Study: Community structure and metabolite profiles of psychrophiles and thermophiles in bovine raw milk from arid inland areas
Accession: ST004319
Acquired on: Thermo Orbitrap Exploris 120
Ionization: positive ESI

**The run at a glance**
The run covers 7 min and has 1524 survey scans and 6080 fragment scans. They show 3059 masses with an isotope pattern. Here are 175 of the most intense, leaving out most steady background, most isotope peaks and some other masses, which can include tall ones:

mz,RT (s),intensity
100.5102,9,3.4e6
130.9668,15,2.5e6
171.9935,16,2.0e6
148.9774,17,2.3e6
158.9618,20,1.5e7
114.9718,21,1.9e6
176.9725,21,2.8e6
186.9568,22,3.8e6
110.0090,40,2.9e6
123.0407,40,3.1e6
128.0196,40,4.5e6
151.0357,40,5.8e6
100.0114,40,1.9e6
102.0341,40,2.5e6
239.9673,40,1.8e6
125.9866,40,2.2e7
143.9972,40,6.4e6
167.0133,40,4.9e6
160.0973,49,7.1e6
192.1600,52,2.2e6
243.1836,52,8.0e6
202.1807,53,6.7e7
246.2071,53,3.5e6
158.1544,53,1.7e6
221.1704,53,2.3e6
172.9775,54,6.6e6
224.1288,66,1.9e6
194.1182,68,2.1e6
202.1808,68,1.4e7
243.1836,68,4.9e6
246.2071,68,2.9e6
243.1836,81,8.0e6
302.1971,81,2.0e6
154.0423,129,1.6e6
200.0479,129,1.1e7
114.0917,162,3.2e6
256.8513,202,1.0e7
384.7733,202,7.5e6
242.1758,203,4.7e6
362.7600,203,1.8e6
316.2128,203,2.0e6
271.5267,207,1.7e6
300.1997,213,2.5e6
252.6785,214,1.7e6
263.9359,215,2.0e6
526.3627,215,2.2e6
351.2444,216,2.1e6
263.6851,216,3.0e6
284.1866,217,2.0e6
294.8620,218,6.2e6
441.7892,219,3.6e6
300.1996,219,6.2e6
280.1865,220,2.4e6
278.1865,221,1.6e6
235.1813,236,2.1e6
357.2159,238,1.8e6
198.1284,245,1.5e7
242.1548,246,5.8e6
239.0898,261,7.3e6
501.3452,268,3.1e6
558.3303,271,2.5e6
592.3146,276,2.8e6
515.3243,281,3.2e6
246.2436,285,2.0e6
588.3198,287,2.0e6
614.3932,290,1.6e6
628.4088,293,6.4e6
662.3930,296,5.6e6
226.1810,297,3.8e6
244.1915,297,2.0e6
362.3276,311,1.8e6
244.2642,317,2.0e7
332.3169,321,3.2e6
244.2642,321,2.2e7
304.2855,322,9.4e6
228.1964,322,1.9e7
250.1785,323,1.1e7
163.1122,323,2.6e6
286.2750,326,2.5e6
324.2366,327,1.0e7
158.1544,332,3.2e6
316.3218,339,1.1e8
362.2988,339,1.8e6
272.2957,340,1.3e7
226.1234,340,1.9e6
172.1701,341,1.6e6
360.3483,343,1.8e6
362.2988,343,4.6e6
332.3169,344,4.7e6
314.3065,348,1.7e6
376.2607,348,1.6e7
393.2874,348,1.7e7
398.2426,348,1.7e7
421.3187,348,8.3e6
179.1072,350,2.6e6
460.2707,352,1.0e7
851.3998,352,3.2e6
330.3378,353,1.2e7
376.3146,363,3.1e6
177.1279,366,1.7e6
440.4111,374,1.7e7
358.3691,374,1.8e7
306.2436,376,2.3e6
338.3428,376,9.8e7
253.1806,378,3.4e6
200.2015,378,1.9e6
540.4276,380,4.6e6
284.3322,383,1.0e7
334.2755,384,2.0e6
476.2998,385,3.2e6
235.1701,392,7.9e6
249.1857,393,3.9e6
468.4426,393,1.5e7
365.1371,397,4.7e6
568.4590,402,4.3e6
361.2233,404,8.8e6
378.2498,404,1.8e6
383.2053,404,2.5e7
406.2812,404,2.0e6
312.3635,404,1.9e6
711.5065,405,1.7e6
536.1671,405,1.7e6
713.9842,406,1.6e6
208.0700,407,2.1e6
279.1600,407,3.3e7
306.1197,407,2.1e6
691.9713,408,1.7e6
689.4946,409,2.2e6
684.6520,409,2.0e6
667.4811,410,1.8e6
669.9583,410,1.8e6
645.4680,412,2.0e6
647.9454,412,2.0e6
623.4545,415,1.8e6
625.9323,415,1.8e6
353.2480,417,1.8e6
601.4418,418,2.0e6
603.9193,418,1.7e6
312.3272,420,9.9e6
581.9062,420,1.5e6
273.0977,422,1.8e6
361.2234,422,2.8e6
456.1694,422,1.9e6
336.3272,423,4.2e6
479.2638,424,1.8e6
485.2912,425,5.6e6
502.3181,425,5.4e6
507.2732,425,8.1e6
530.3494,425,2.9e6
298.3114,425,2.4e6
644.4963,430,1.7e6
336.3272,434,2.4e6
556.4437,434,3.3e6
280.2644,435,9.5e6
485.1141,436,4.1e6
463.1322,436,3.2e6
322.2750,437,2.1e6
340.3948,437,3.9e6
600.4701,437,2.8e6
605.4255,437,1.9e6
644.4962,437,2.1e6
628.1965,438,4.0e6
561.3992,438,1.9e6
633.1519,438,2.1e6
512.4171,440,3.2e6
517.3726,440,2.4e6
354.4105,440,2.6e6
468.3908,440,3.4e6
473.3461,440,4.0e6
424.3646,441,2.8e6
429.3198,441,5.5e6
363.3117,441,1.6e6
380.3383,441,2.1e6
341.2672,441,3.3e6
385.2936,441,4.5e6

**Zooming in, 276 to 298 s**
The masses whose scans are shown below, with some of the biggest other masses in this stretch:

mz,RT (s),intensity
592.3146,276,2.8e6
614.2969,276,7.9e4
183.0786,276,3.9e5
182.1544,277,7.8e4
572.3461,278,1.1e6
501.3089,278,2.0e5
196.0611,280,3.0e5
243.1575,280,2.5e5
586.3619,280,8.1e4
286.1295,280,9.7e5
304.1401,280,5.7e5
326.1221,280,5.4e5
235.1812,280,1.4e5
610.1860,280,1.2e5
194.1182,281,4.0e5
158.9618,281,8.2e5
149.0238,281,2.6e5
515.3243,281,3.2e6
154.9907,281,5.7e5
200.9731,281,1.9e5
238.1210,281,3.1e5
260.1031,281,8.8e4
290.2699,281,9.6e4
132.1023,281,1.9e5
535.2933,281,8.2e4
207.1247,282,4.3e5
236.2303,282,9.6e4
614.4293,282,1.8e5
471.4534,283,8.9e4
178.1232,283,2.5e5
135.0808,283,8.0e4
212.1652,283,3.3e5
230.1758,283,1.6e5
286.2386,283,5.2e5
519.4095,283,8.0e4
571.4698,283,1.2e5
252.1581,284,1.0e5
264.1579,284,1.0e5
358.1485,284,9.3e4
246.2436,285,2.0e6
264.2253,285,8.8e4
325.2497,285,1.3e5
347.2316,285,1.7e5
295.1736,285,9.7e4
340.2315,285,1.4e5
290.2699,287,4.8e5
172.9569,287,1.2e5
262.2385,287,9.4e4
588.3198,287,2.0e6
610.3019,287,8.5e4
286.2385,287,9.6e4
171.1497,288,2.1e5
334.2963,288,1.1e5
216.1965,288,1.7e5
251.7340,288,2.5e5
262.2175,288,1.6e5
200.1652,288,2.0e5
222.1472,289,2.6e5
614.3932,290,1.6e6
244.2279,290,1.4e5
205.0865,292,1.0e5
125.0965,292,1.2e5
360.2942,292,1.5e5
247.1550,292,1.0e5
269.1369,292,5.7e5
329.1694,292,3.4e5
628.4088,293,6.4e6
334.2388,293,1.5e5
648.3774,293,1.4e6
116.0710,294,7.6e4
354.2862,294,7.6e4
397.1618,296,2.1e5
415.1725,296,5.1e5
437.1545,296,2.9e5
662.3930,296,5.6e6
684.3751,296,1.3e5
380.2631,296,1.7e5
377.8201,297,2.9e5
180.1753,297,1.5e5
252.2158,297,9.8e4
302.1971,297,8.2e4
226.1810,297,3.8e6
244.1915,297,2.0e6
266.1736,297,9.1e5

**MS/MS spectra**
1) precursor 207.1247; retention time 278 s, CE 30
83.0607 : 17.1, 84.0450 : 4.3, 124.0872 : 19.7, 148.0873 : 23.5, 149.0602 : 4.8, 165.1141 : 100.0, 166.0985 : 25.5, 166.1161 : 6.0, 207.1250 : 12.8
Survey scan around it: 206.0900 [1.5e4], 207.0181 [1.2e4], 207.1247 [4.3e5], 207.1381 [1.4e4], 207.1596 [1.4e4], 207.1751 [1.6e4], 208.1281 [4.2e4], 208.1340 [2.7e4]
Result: Ion C10H15N4O+, likely [M+H]+ of C10H14N4O; structure open. Estimated probability 0.81.
Peaks:
  83.0607 C4H7N2+
  84.0450 C4H6NO+
  124.0872 C6H10N3+ loss of C4H5NO
  148.0873 C8H10N3+ loss of C2H5NO
  165.1141 C8H13N4+ loss of C2H2O
  166.0985 C8H12N3O+ loss of C2H3N
  207.1250 C10H15N4O+ (precursor)

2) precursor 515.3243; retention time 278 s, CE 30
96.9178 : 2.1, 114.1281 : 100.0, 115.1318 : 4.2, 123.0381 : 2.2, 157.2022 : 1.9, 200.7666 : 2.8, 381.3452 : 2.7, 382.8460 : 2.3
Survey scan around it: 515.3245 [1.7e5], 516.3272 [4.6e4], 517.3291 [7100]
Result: Best ion formula, uncertain: C28H43N4O5+. Estimated probability 0.57.
Structure candidates for C28H42N4O5 [M+H]+, most likely first:
  CCC(C)C1NC(=O)C2C(CCN2C(=O)C(C(C)CC)N(C)C)Oc2ccc(OC)c(c2)C=CNC1=O: 0.20
  COc1ccc2cc1C=CNC(=O)C(CC(C)C)NC(=O)C1C(CCN1C(=O)C(CC(C)C)N(C)C)O2: 0.04
  CCC(C)C1NC(=O)C2C(CCN2C(=O)C(CC(C)C)N(C)C)Oc2ccc(OC)c(c2)C=CNC1=O: 0.04
  none of these: 0.72
Peaks:
  114.1281 C7H16N+

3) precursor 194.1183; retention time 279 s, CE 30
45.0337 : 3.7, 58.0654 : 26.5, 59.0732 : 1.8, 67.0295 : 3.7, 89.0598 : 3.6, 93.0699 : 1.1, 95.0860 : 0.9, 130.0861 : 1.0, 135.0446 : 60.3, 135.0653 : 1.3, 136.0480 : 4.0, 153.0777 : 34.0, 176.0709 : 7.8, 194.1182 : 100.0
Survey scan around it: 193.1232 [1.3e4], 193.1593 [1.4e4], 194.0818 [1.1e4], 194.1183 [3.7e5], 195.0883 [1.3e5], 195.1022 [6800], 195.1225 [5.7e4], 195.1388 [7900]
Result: Ion C11H16NO2+, likely [M+H]+ of C11H15NO2; structure open. Estimated probability 0.80.
Peaks:
  45.0337 C2H5O+
  58.0654 C3H8N+
  135.0446 C8H7O2+ loss of C3H9N
  194.1182 C11H16NO2+ (precursor)

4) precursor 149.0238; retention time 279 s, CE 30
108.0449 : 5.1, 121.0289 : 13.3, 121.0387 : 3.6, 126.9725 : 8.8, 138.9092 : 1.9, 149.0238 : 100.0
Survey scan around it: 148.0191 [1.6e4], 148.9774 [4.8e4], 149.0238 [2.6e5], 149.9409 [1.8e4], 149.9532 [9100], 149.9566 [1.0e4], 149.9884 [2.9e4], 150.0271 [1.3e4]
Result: Best ion formula, uncertain: C8H5O3+. Possibly formed in the source.

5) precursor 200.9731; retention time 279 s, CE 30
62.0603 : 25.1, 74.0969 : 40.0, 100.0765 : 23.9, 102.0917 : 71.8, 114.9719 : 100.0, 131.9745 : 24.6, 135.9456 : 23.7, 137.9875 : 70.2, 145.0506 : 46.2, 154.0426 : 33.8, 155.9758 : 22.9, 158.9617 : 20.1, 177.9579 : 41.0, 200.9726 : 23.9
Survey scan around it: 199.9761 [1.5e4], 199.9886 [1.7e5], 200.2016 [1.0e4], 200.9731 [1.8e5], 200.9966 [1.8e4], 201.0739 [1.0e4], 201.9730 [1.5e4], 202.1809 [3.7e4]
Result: Reads as metal adduct ion. Estimated probability 0.57.

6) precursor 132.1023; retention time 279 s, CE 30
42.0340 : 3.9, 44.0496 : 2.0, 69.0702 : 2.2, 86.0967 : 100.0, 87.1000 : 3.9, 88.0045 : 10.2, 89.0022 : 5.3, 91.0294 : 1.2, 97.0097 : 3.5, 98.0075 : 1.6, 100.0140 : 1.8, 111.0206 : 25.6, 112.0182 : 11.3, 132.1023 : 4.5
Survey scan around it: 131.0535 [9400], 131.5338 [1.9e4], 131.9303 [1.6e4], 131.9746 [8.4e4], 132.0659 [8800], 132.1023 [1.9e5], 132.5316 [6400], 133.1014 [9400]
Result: Ion C6H14NO2+, likely [M+H]+ of C6H13NO2; structure open. Estimated probability 0.93. Class: Carboxylic acids and derivatives. A better scan would help confirm this.
Structure candidates for C6H13NO2 [M+H]+, most likely first:
  Leucine, CC(C)CC(N)C(=O)O: 0.12
  Isoleucine, CCC(C)C(N)C(=O)O: 0.06
  Norleucine, CCCCC(N)C(=O)O: 0.04
  none of these: 0.78
Peaks:
  86.0967 C5H12N+ loss of CH2O2
  132.1023 C6H14NO2+ (precursor)

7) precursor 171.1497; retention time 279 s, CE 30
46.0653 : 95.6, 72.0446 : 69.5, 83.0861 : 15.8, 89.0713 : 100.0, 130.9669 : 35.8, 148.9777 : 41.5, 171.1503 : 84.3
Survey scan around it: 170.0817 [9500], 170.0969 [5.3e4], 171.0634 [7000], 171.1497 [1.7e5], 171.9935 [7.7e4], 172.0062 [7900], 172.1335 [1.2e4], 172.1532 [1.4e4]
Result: Likely 3-Cyclohexyl-1,1-dimethylurea, CN(C)C(=O)NC1CCCCC1 (C9H18N2O, [M+H]+). Estimated probability 0.88. Class: Organic carbonic acids and derivatives.
Structure candidates for C9H18N2O [M+H]+, most likely first:
  3-Cyclohexyl-1,1-dimethylurea, CN(C)C(=O)NC1CCCCC1: 0.88
  none of these: 0.12
Peaks:
  46.0653 C2H8N+
  72.0446 C3H6NO+ loss of C6H13N
  83.0861 C6H11+ (*C1CCCCC1)
  89.0713 C3H9N2O+ loss of C6H10
  171.1503 C9H19N2O+ (precursor)

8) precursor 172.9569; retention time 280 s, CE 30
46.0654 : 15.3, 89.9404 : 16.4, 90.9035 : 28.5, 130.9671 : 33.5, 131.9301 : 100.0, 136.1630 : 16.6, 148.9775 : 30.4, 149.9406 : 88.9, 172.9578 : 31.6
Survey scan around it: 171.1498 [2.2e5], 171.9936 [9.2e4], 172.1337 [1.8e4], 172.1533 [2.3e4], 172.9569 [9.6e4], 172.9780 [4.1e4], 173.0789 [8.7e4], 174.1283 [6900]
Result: Reads as inorganic or metal-containing ion. Estimated probability 0.80. The spectrum may be mixed.

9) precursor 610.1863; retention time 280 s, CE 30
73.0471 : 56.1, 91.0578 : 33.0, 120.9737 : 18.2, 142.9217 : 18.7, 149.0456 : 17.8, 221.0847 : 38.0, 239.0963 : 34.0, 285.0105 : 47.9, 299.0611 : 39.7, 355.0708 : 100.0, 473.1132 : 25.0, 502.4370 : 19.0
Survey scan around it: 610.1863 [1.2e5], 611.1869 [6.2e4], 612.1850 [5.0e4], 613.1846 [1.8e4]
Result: Reads as siloxane background ion. Estimated probability 0.95.

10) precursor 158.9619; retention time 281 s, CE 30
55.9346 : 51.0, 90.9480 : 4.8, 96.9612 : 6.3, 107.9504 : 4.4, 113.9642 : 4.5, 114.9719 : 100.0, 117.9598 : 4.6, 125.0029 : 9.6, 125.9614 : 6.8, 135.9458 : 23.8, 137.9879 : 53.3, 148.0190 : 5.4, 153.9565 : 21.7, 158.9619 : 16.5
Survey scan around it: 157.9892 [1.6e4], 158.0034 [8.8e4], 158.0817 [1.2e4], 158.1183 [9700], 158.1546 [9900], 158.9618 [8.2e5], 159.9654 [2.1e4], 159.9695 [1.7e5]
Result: Reads as salt cluster ion. Estimated probability 0.80.

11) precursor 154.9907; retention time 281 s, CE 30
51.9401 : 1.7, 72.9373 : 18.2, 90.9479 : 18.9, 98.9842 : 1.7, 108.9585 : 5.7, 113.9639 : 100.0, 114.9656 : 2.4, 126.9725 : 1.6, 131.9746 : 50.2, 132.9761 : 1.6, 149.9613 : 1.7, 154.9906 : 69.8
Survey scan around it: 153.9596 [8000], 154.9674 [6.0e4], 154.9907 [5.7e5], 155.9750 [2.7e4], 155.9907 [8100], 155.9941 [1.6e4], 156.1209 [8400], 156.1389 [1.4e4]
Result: Reads as inorganic or metal-containing ion. Estimated probability 0.80.

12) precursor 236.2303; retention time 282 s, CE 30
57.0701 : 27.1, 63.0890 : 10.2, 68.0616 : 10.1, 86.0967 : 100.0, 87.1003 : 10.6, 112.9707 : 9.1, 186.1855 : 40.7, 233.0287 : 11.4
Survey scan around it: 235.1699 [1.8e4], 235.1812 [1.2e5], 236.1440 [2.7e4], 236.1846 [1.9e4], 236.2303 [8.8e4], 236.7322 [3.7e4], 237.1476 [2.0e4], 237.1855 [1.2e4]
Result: No formula scored well. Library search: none. The spectrum may be mixed.

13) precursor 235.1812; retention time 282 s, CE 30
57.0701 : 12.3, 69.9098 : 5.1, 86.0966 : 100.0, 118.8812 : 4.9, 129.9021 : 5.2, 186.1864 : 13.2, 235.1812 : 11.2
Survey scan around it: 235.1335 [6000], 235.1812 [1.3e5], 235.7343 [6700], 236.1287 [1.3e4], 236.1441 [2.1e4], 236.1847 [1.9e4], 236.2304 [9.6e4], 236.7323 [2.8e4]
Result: Ion C14H23N2O+, likely [M+H]+ of C14H22N2O; structure open. Estimated probability 0.95.
Peaks:
  57.0701 C4H9+
  86.0966 C5H12N+
  235.1812 C14H23N2O+ (precursor)

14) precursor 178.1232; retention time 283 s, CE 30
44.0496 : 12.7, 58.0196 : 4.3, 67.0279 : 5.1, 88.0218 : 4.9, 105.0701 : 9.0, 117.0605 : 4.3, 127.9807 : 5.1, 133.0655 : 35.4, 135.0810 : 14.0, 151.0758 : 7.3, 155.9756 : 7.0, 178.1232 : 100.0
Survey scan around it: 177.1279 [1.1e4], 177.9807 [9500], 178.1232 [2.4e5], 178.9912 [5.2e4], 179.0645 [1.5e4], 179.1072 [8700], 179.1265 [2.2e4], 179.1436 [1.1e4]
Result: Composition C11H16NO+; not identified further. Estimated probability 0.99.
Peaks:
  44.0496 C2H6N+
  105.0701 C8H9+ loss of C3H7NO
  133.0655 C9H9O+ loss of C2H7N
  135.0810 C9H11O+ loss of C2H5N
  178.1232 C11H16NO+ (precursor)

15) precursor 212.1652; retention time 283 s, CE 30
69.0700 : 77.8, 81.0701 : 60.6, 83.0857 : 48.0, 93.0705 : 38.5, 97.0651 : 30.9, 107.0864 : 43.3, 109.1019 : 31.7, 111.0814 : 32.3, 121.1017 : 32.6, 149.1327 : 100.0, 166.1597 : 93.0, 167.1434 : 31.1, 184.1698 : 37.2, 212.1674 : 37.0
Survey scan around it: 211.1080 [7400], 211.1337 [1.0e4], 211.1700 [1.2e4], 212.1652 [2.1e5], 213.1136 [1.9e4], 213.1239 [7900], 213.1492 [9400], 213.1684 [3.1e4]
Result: Composition C12H22NO2+; not identified further. Estimated probability 1.00.
Peaks:
  69.0700 C5H9+
  81.0701 C6H9+
  83.0857 C6H11+
  93.0705 C7H9+
  97.0651 C6H9O+
  107.0864 C8H11+
  109.1019 C8H13+
  111.0814 C7H11O+
  121.1017 C9H13+ loss of C3H9NO2
  149.1327 C11H17+ loss of CH5NO2
  166.1597 C11H20N+ loss of CH2O2
  167.1434 C11H19O+ loss of CH3NO
  184.1698 C11H22NO+ loss of CO
  212.1674 C12H22NO2+ (precursor)

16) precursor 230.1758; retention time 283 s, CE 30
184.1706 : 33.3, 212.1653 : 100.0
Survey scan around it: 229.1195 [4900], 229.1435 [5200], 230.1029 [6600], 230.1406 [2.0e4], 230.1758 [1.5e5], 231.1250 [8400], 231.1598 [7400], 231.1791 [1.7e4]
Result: Ion C12H24NO3+, likely [M+H]+ of C12H23NO3; structure open. Estimated probability 0.98. Class: Fatty Acyls.
Structure candidates for C12H23NO3 [M+H]+, most likely first:
  10-(dimethylamino)-10-oxodecanoic acid, CN(C)C(=O)CCCCCCCCC(=O)O (in silico): 0.20
  none of these: 0.80
Peaks:
  184.1706 C11H22NO+ loss of CH2O2
  212.1653 C12H22NO2+ loss of H2O

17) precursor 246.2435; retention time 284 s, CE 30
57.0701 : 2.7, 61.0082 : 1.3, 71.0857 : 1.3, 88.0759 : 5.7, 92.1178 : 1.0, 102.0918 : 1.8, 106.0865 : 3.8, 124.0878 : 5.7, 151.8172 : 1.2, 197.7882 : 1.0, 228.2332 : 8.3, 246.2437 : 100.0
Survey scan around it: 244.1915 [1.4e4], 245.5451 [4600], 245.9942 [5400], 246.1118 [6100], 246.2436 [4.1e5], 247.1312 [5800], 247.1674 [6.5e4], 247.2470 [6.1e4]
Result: Composition C14H32NO2+; not identified further. Estimated probability 1.00. Class: Fatty Acyls.
Peaks:
  57.0701 C4H9+
  71.0857 C5H11+
  228.2332 C14H30NO+ loss of H2O
  246.2437 C14H32NO2+ (precursor)

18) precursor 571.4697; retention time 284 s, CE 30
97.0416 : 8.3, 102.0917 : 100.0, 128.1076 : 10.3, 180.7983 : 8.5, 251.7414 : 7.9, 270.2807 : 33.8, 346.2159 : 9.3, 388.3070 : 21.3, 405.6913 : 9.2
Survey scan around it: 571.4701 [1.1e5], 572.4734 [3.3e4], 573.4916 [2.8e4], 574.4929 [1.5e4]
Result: Best ion formula, uncertain: C32H63N2O6+. Estimated probability 0.51.
Peaks:
  102.0917 C5H12NO+
  128.1076 C7H14NO+
  270.2807 C17H36NO+
  388.3070 C21H42NO5+

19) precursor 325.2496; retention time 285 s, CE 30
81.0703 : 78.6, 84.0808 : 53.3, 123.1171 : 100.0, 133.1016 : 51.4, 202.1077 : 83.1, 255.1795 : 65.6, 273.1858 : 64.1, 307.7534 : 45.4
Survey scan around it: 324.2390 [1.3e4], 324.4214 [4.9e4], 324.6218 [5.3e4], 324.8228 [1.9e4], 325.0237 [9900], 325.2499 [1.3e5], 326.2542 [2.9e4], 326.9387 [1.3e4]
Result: Best ion formula, uncertain: C18H33N2O3+. Estimated probability 0.75.
Peaks:
  81.0703 C6H9+
  84.0808 C5H10N+
  123.1171 C9H15+
  133.1016 C10H13+

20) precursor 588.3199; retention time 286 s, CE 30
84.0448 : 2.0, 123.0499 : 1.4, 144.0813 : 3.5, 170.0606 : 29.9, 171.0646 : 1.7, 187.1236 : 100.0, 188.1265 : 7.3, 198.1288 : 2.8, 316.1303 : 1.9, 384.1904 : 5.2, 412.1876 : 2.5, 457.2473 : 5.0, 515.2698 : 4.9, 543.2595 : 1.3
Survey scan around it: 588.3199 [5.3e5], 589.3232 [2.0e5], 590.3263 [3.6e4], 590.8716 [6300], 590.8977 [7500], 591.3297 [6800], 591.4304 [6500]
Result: Ion C33H42N5O5+, likely [M+H]+ of C33H41N5O5; structure open. Estimated probability 0.90. Class: Carboxylic acids and derivatives.
Structure candidates for C33H41N5O5 [M+H]+, most likely first:
  COc1ccc2cc1C=CNC(=O)C(CC(C)C)NC(=O)C1C(CCN1C(=O)C(Cc1c[nH]c3ccccc13)N(C)C)O2: 0.07
  CCC(C)C1NC(=O)C2C(CCN2C(=O)C(Cc2c[nH]c3ccccc23)N(C)C)Oc2ccc(OC)c(c2)C=CNC1=O: 0.05
  none of these: 0.88
Peaks:
  170.0606 C11H8NO+
  187.1236 C12H15N2+
  457.2473 C24H33N4O5+

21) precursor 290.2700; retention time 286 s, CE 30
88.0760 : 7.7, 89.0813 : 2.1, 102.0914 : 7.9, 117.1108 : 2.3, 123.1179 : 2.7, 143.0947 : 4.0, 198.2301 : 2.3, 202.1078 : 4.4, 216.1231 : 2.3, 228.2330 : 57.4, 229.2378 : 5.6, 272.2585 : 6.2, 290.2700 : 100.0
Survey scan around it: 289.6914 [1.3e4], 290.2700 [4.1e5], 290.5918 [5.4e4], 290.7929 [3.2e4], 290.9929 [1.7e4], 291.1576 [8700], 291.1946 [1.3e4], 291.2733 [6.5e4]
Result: Ion C16H36NO3+, likely [M+H]+ of C16H35NO3; structure open. Estimated probability 0.78.
Structure candidates for C16H35NO3 [M+H]+, most likely first:
  N,N-bis(2-hydroxyethyl)dodecan-1-amine oxide, CCCCCCCCCCCC[N+]([O-])(CCO)CCO: 0.23
  2-[decyl-[2-(2-hydroxyethoxy)ethyl]amino]ethanol, CCCCCCCCCCN(CCO)CCOCCO: 0.21
  1-[bis(2-hydroxyethyl)amino]dodecan-2-ol, CCCCCCCCCCC(O)CN(CCO)CCO: 0.05
  none of these: 0.51
Peaks:
  88.0760 C4H10NO+
  102.0914 C5H12NO+
  123.1179 C9H15+
  228.2330 C14H30NO+ loss of C2H6O2
  272.2585 C16H34NO2+ loss of H2O
  290.2700 C16H36NO3+ (precursor)

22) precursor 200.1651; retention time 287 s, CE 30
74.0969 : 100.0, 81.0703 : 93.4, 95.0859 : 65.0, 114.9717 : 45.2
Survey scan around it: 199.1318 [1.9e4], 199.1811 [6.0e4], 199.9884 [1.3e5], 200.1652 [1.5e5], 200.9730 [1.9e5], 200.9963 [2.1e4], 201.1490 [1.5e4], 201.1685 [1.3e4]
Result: Composition C11H22NO2+; not identified further. Estimated probability 0.99.
Structure candidates for C11H18O2 [M+NH4]+, most likely first:
  Linalyl formate, C=CC(C)(CCC=C(C)C)OC=O: 0.16
  none of these: 0.84
Peaks:
  74.0969 C4H12N+
  81.0703 C6H9+
  95.0859 C7H11+

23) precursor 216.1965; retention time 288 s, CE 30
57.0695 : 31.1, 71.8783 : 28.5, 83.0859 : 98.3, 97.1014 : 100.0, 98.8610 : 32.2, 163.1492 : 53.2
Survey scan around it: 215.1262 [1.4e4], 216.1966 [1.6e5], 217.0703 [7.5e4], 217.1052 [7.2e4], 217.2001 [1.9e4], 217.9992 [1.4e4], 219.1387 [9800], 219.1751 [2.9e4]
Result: Composition C12H26NO2+; not identified further. Estimated probability 1.00.
Peaks:
  57.0695 C4H9+
  83.0859 C6H11+
  97.1014 C7H13+
  163.1492 C12H19+ loss of 2 H2O + NH3

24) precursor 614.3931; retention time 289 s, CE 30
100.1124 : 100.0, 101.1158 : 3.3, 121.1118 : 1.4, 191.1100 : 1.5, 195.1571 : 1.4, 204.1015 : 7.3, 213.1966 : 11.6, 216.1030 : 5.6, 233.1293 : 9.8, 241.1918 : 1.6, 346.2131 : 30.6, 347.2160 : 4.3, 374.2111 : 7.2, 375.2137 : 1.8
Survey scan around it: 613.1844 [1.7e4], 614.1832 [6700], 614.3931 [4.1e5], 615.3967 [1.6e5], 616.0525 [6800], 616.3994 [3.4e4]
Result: Tentatively CCC(C)C1NC(=O)C2C(CCN2C(=O)C(NC(=O)C(CC(C)C)NC)C(C)CC)Oc2ccc(OC)c(c2)C=CNC1=O or a related isomer (C33H51N5O6, [M+H]+). Estimated probability 0.51. Class: Carboxylic acids and derivatives.
Peaks:
  100.1124 C6H14N+
  213.1966 C12H25N2O+
  216.1030 C13H14NO2+
  233.1293 C13H17N2O2+
  346.2131 C19H28N3O3+

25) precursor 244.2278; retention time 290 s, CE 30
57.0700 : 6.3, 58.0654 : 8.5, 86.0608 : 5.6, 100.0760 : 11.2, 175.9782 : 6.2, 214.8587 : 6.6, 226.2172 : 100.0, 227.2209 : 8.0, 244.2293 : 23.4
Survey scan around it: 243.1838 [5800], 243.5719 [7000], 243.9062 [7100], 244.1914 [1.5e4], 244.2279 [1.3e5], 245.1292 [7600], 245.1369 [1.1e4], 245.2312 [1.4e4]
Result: Ion C14H30NO2+, likely [M+H]+ of C14H29NO2; structure open. Estimated probability 0.94.
Peaks:
  57.0700 C4H9+
  58.0654 C3H8N+
  86.0608 C4H8NO+
  100.0760 C5H10NO+
  226.2172 C14H28NO+ loss of H2O
  244.2293 C14H30NO2+ (precursor)

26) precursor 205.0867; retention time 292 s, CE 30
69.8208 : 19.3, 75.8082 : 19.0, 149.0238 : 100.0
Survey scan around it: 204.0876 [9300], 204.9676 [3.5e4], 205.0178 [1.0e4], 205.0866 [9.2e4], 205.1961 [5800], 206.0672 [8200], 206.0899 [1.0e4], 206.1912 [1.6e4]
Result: Composition C12H13O3+; not identified further. A better scan would help confirm this. Estimated probability 0.98.
Structure candidates for C12H14O4 [M+H-H2O]+, most likely first:
  Monobutyl phthalate, CCCCOC(=O)c1ccccc1C(=O)O: 0.13
  none of these: 0.87
Peaks:
  149.0238 C8H5O3+ loss of C4H8

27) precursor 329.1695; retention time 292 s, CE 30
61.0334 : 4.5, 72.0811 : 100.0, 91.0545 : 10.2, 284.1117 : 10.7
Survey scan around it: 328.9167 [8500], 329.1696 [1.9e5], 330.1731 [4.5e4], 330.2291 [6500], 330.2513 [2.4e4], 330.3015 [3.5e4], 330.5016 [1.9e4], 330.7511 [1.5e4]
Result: Ion C19H25N2OS+, likely [M+H]+ of C19H24N2OS; structure open. Estimated probability 0.86.
Peaks:
  72.0811 C4H10N+
  91.0545 C7H7+
  284.1117 C17H18NOS+ loss of C2H7N

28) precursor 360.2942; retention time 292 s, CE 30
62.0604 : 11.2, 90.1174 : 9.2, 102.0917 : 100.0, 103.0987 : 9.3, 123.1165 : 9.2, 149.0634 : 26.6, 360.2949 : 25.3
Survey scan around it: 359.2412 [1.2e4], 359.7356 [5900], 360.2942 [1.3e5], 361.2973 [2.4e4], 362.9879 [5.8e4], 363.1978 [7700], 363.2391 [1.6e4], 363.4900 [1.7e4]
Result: Fragments with one fitting formula: 102.0917 C5H12NO+, 62.0604 C2H8NO+. Formula candidates: C20H42NO2S+, score 0.21. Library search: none.

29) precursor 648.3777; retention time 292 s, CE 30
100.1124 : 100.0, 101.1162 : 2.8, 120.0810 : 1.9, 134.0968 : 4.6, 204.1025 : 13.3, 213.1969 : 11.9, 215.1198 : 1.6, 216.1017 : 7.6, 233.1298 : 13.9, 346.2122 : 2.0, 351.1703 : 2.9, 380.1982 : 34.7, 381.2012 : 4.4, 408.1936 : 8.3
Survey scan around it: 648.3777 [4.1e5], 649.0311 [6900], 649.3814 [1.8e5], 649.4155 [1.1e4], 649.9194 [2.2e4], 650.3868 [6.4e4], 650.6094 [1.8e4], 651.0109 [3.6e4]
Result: Ion C36H50N5O6+, likely [M+H]+ of C36H49N5O6; structure open. Estimated probability 0.98. Class: Carboxylic acids and derivatives.
Structure candidates for C36H49N5O6 [M+H]+, most likely first:
  CCC(C)C(NC(=O)C(CC(C)C)NC)C(=O)N1CCC2Oc3ccc(OC)c(c3)C=CNC(=O)C(Cc3ccccc3)NC(=O)C21 (in silico): 0.09
  CCC(C)C(NC)C(=O)NC(C(=O)N1CCC2Oc3ccc(OC)c(c3)C=CNC(=O)C(Cc3ccccc3)NC(=O)C21)C(C)CC: 0.09
  CCC(C)C(NC)C(=O)NC(CC(C)C)C(=O)N1CCC2Oc3ccc(OC)c(c3)C=CNC(=O)C(Cc3ccccc3)NC(=O)C21: 0.04
  none of these: 0.78
Peaks:
  100.1124 C6H14N+
  134.0968 C9H12N+
  204.1025 C12H14NO2+
  213.1969 C12H25N2O+
  216.1017 C13H14NO2+
  233.1298 C13H17N2O2+
  380.1982 C22H26N3O3+
  408.1936 C23H26N3O4+

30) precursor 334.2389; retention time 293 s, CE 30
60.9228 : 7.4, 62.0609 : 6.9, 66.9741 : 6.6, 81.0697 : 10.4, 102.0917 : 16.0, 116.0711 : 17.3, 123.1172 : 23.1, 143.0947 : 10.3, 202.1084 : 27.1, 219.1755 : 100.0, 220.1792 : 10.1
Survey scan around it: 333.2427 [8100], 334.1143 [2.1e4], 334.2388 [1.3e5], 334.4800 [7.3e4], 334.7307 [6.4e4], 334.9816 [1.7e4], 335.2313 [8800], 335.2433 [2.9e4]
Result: Ion C20H32NO3+, likely [M+H]+ of C20H31NO3; structure open. Estimated probability 0.89. The spectrum may be mixed.
Structure candidates for C20H31NO3 [M+H]+, most likely first:
  CC(C)(C)c1cc(CN2CCCC2C(=O)O)cc(C(C)(C)C)c1O (in silico): 0.17
  CC(C)(C)c1cc(CN2CCCC2C(=O)O)c(O)c(C(C)(C)C)c1: 0.04
  none of these: 0.79
Peaks:
  62.0609 C2H8NO+
  81.0697 C6H9+
  102.0917 C5H12NO+
  116.0711 C5H10NO2+
  123.1172 C9H15+
  219.1755 C15H23O+

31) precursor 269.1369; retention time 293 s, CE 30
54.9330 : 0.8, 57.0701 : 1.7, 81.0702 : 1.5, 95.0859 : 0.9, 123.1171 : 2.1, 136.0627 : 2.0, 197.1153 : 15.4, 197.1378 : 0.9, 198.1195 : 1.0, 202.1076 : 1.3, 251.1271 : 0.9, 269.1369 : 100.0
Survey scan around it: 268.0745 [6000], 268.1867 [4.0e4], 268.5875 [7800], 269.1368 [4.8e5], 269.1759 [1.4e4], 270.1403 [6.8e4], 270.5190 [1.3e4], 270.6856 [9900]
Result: Best ion formula, uncertain: C12H22NaO5+. Estimated probability 0.61.
Peaks:
  57.0701 C4H9+
  81.0702 C6H9+
  95.0859 C7H11+
  123.1171 C9H15+
  197.1153 C9H18NaO3+ loss of C3H4O2
  251.1271 C12H20NaO4+ loss of H2O
  269.1369 C12H22NaO5+ (precursor)

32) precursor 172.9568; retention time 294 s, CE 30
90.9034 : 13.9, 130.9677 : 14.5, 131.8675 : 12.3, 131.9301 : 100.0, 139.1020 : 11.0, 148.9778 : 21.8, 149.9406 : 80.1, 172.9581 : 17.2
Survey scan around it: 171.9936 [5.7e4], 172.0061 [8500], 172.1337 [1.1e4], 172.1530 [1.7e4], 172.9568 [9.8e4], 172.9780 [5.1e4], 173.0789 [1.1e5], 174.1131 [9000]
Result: Reads as inorganic or metal-containing ion. Estimated probability 0.80. The spectrum may be mixed.

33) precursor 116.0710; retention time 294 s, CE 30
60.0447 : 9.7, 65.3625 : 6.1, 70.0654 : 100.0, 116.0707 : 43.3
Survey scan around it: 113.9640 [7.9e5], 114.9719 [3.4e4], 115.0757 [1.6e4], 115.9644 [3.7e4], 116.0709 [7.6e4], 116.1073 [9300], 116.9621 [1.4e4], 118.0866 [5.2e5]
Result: C5H9NO2, seen as [M+H]+; assigned to Proline, O=C(O)C1CCCN1. Estimated probability 0.92. Class: Carboxylic acids and derivatives.
Structure candidates for C5H9NO2 [M+H]+, most likely first:
  Proline, O=C(O)C1CCCN1: 0.92
  none of these: 0.08
Peaks:
  60.0447 C2H6NO+ loss of C3H4O
  70.0654 C4H8N+ pyrrolinium (proline/pyrrolidine immonium)
  116.0707 C5H10NO2+ (precursor)

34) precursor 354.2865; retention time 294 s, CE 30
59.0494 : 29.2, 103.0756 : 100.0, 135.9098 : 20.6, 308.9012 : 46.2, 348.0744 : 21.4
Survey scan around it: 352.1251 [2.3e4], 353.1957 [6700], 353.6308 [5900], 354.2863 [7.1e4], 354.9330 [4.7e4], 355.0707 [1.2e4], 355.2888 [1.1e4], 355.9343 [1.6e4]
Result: Best ion formula, uncertain: C17H40NO6+. Estimated probability 0.73. Class: Organooxygen compounds. A better scan would help confirm this.
Structure candidates for C17H36O6 [M+NH4]+, most likely first:
  CCCCOCCOCCOCOCCOCCOCCCC: 0.13
  CCCCCCOCCOCCOCCOCCOCCOC: 0.04
  none of these: 0.83
Peaks:
  59.0494 C3H7O+
  103.0756 C5H11O2+

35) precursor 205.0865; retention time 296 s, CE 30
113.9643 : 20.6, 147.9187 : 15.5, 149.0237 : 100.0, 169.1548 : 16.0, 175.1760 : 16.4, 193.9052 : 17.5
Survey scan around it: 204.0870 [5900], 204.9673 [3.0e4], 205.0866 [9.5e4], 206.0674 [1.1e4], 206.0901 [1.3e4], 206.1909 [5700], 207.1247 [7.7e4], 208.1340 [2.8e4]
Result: Best ion formula, uncertain: C12H13O3+. Estimated probability 0.88.
Peaks:
  149.0237 C8H5O3+ loss of C4H8

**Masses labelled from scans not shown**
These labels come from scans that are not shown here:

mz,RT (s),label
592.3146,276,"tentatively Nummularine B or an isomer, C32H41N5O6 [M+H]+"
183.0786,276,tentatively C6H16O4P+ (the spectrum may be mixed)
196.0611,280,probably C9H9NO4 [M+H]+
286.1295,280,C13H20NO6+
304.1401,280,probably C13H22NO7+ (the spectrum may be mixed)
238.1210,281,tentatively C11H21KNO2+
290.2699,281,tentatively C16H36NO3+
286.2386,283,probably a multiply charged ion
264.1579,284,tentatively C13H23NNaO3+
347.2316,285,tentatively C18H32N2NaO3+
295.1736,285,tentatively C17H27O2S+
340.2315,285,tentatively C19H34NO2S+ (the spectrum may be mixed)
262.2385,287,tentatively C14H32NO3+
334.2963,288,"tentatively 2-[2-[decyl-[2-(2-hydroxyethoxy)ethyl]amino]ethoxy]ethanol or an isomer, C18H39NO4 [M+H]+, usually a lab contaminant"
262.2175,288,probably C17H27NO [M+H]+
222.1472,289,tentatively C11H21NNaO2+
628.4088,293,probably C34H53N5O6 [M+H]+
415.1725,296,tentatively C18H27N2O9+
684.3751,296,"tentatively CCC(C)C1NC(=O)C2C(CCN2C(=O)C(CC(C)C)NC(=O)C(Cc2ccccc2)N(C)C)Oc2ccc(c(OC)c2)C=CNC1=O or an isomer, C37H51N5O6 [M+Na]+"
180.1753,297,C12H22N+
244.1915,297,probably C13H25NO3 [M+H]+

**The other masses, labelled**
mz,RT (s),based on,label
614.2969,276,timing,probably [M+Na]+ of the molecule that gives 592.3146 (tentatively Nummularine B or an isomer)
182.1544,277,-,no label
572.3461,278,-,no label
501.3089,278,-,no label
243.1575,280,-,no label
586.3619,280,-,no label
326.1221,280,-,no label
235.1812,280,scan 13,probably C14H22N2O [M+H]+
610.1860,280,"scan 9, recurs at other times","probably a siloxane background ion (perhaps background, or a peak's tail)"
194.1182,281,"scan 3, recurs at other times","probably C11H15NO2 [M+H]+ (perhaps background, or a peak's tail)"
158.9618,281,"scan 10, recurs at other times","probably a salt cluster ion (perhaps background, or a peak's tail)"
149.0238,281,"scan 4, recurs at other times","tentatively C8H5O3+ (perhaps background, or a peak's tail)"
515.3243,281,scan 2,tentatively C28H43N4O5+
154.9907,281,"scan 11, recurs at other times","probably an inorganic or metal-containing ion (perhaps background, or a peak's tail)"
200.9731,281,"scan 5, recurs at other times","probably a metal adduct ion (perhaps background, or a peak's tail)"
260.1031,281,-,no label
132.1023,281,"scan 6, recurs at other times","probably C6H13NO2 [M+H]+ (perhaps background, or a peak's tail)"
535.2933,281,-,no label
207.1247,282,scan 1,probably C10H14N4O [M+H]+
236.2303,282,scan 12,no label
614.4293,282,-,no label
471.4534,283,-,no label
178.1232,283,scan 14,C11H16NO+
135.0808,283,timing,probably an in-source fragment of the molecule that gives 178.1232 (C11H16NO+)
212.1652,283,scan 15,C12H22NO2+
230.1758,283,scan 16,probably C12H23NO3 [M+H]+
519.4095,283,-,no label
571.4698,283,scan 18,tentatively C32H63N2O6+
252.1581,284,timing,probably [M+Na]+ of the molecule that gives 230.1758 (C12H23NO3)
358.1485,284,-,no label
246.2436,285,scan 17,C14H32NO2+
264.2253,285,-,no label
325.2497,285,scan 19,tentatively C18H33N2O3+
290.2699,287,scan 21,probably C16H35NO3 [M+H]+
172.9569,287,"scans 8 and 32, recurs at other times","probably an inorganic or metal-containing ion (perhaps background, or a peak's tail)"
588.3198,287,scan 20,probably C33H41N5O5 [M+H]+
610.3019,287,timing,probably [M+Na]+ of the molecule that gives 588.3198 (C33H41N5O5)
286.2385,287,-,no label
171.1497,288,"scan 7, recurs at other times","likely 3-Cyclohexyl-1,1-dimethylurea, C9H18N2O [M+H]+ (perhaps background, or a peak's tail)"
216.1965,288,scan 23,C12H26NO2+
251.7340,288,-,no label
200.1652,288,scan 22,C11H22NO2+
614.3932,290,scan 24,"tentatively CCC(C)C1NC(=O)C2C(CCN2C(=O)C(NC(=O)C(CC(C)C)NC)C(C)CC)Oc2ccc(OC)c(c2)C=CNC1=O or an isomer, C33H51N5O6 [M+H]+"
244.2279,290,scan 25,probably C14H29NO2 [M+H]+
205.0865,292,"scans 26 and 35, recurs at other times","probably C12H13O3+ (perhaps background, or a peak's tail)"
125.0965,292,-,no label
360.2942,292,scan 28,no label
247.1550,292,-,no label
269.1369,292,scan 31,tentatively C12H22NaO5+
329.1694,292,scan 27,probably C19H24N2OS [M+H]+
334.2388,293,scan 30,probably C20H31NO3 [M+H]+ (the spectrum may be mixed)
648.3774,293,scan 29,probably C36H49N5O6 [M+H]+
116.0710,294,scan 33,"Proline, C5H9NO2 [M+H]+"
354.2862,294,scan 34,tentatively C17H40NO6+
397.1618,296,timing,probably [M+H-H2O]+ of the molecule that gives 415.1725 (tentatively C18H26N2O9)
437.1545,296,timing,probably [M+Na]+ of the molecule that gives 415.1725 (tentatively C18H26N2O9)
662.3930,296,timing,probably [M+H]+ of the molecule that gives 684.3751 (C37H51N5O6)
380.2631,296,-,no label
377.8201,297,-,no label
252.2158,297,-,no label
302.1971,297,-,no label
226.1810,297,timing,probably [M+H-H2O]+ of the molecule that gives 244.1915 (C13H25NO3)
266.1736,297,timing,probably [M+Na]+ of the molecule that gives 244.1915 (C13H25NO3)

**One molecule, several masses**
- At 276 s, 2 masses probably come from one molecule, tentatively Nummularine B or an isomer (C32H41N5O6): 592.3146 [M+H]+ and 614.2969 [M+Na]+.
- At 283 s, 2 masses probably come from one molecule, C12H23NO3: 230.1758 [M+H]+ and 252.1581 [M+Na]+.
- At 287 s, 2 masses probably come from one molecule, C33H41N5O5: 588.3198 [M+H]+ and 610.3019 [M+Na]+.
- At 296 s, 3 masses probably come from one molecule, C18H26N2O9: 415.1725 [M+H]+, 437.1545 [M+Na]+ and 397.1618 [M+H-H2O]+.
- At 296 s, 2 masses probably come from one molecule, tentatively CCC(C)C1NC(=O)C2C(CCN2C(=O)C(CC(C)C)NC(=O)C(Cc2ccccc2)N(C)C)Oc2ccc(c(OC)c2)C=CNC1=O or an isomer (C37H51N5O6): 684.3751 [M+Na]+ and 662.3930 [M+H]+.
- At 297 s, 3 masses probably come from one molecule, C13H25NO3: 244.1915 [M+H]+, 266.1736 [M+Na]+ and 226.1810 [M+H-H2O]+.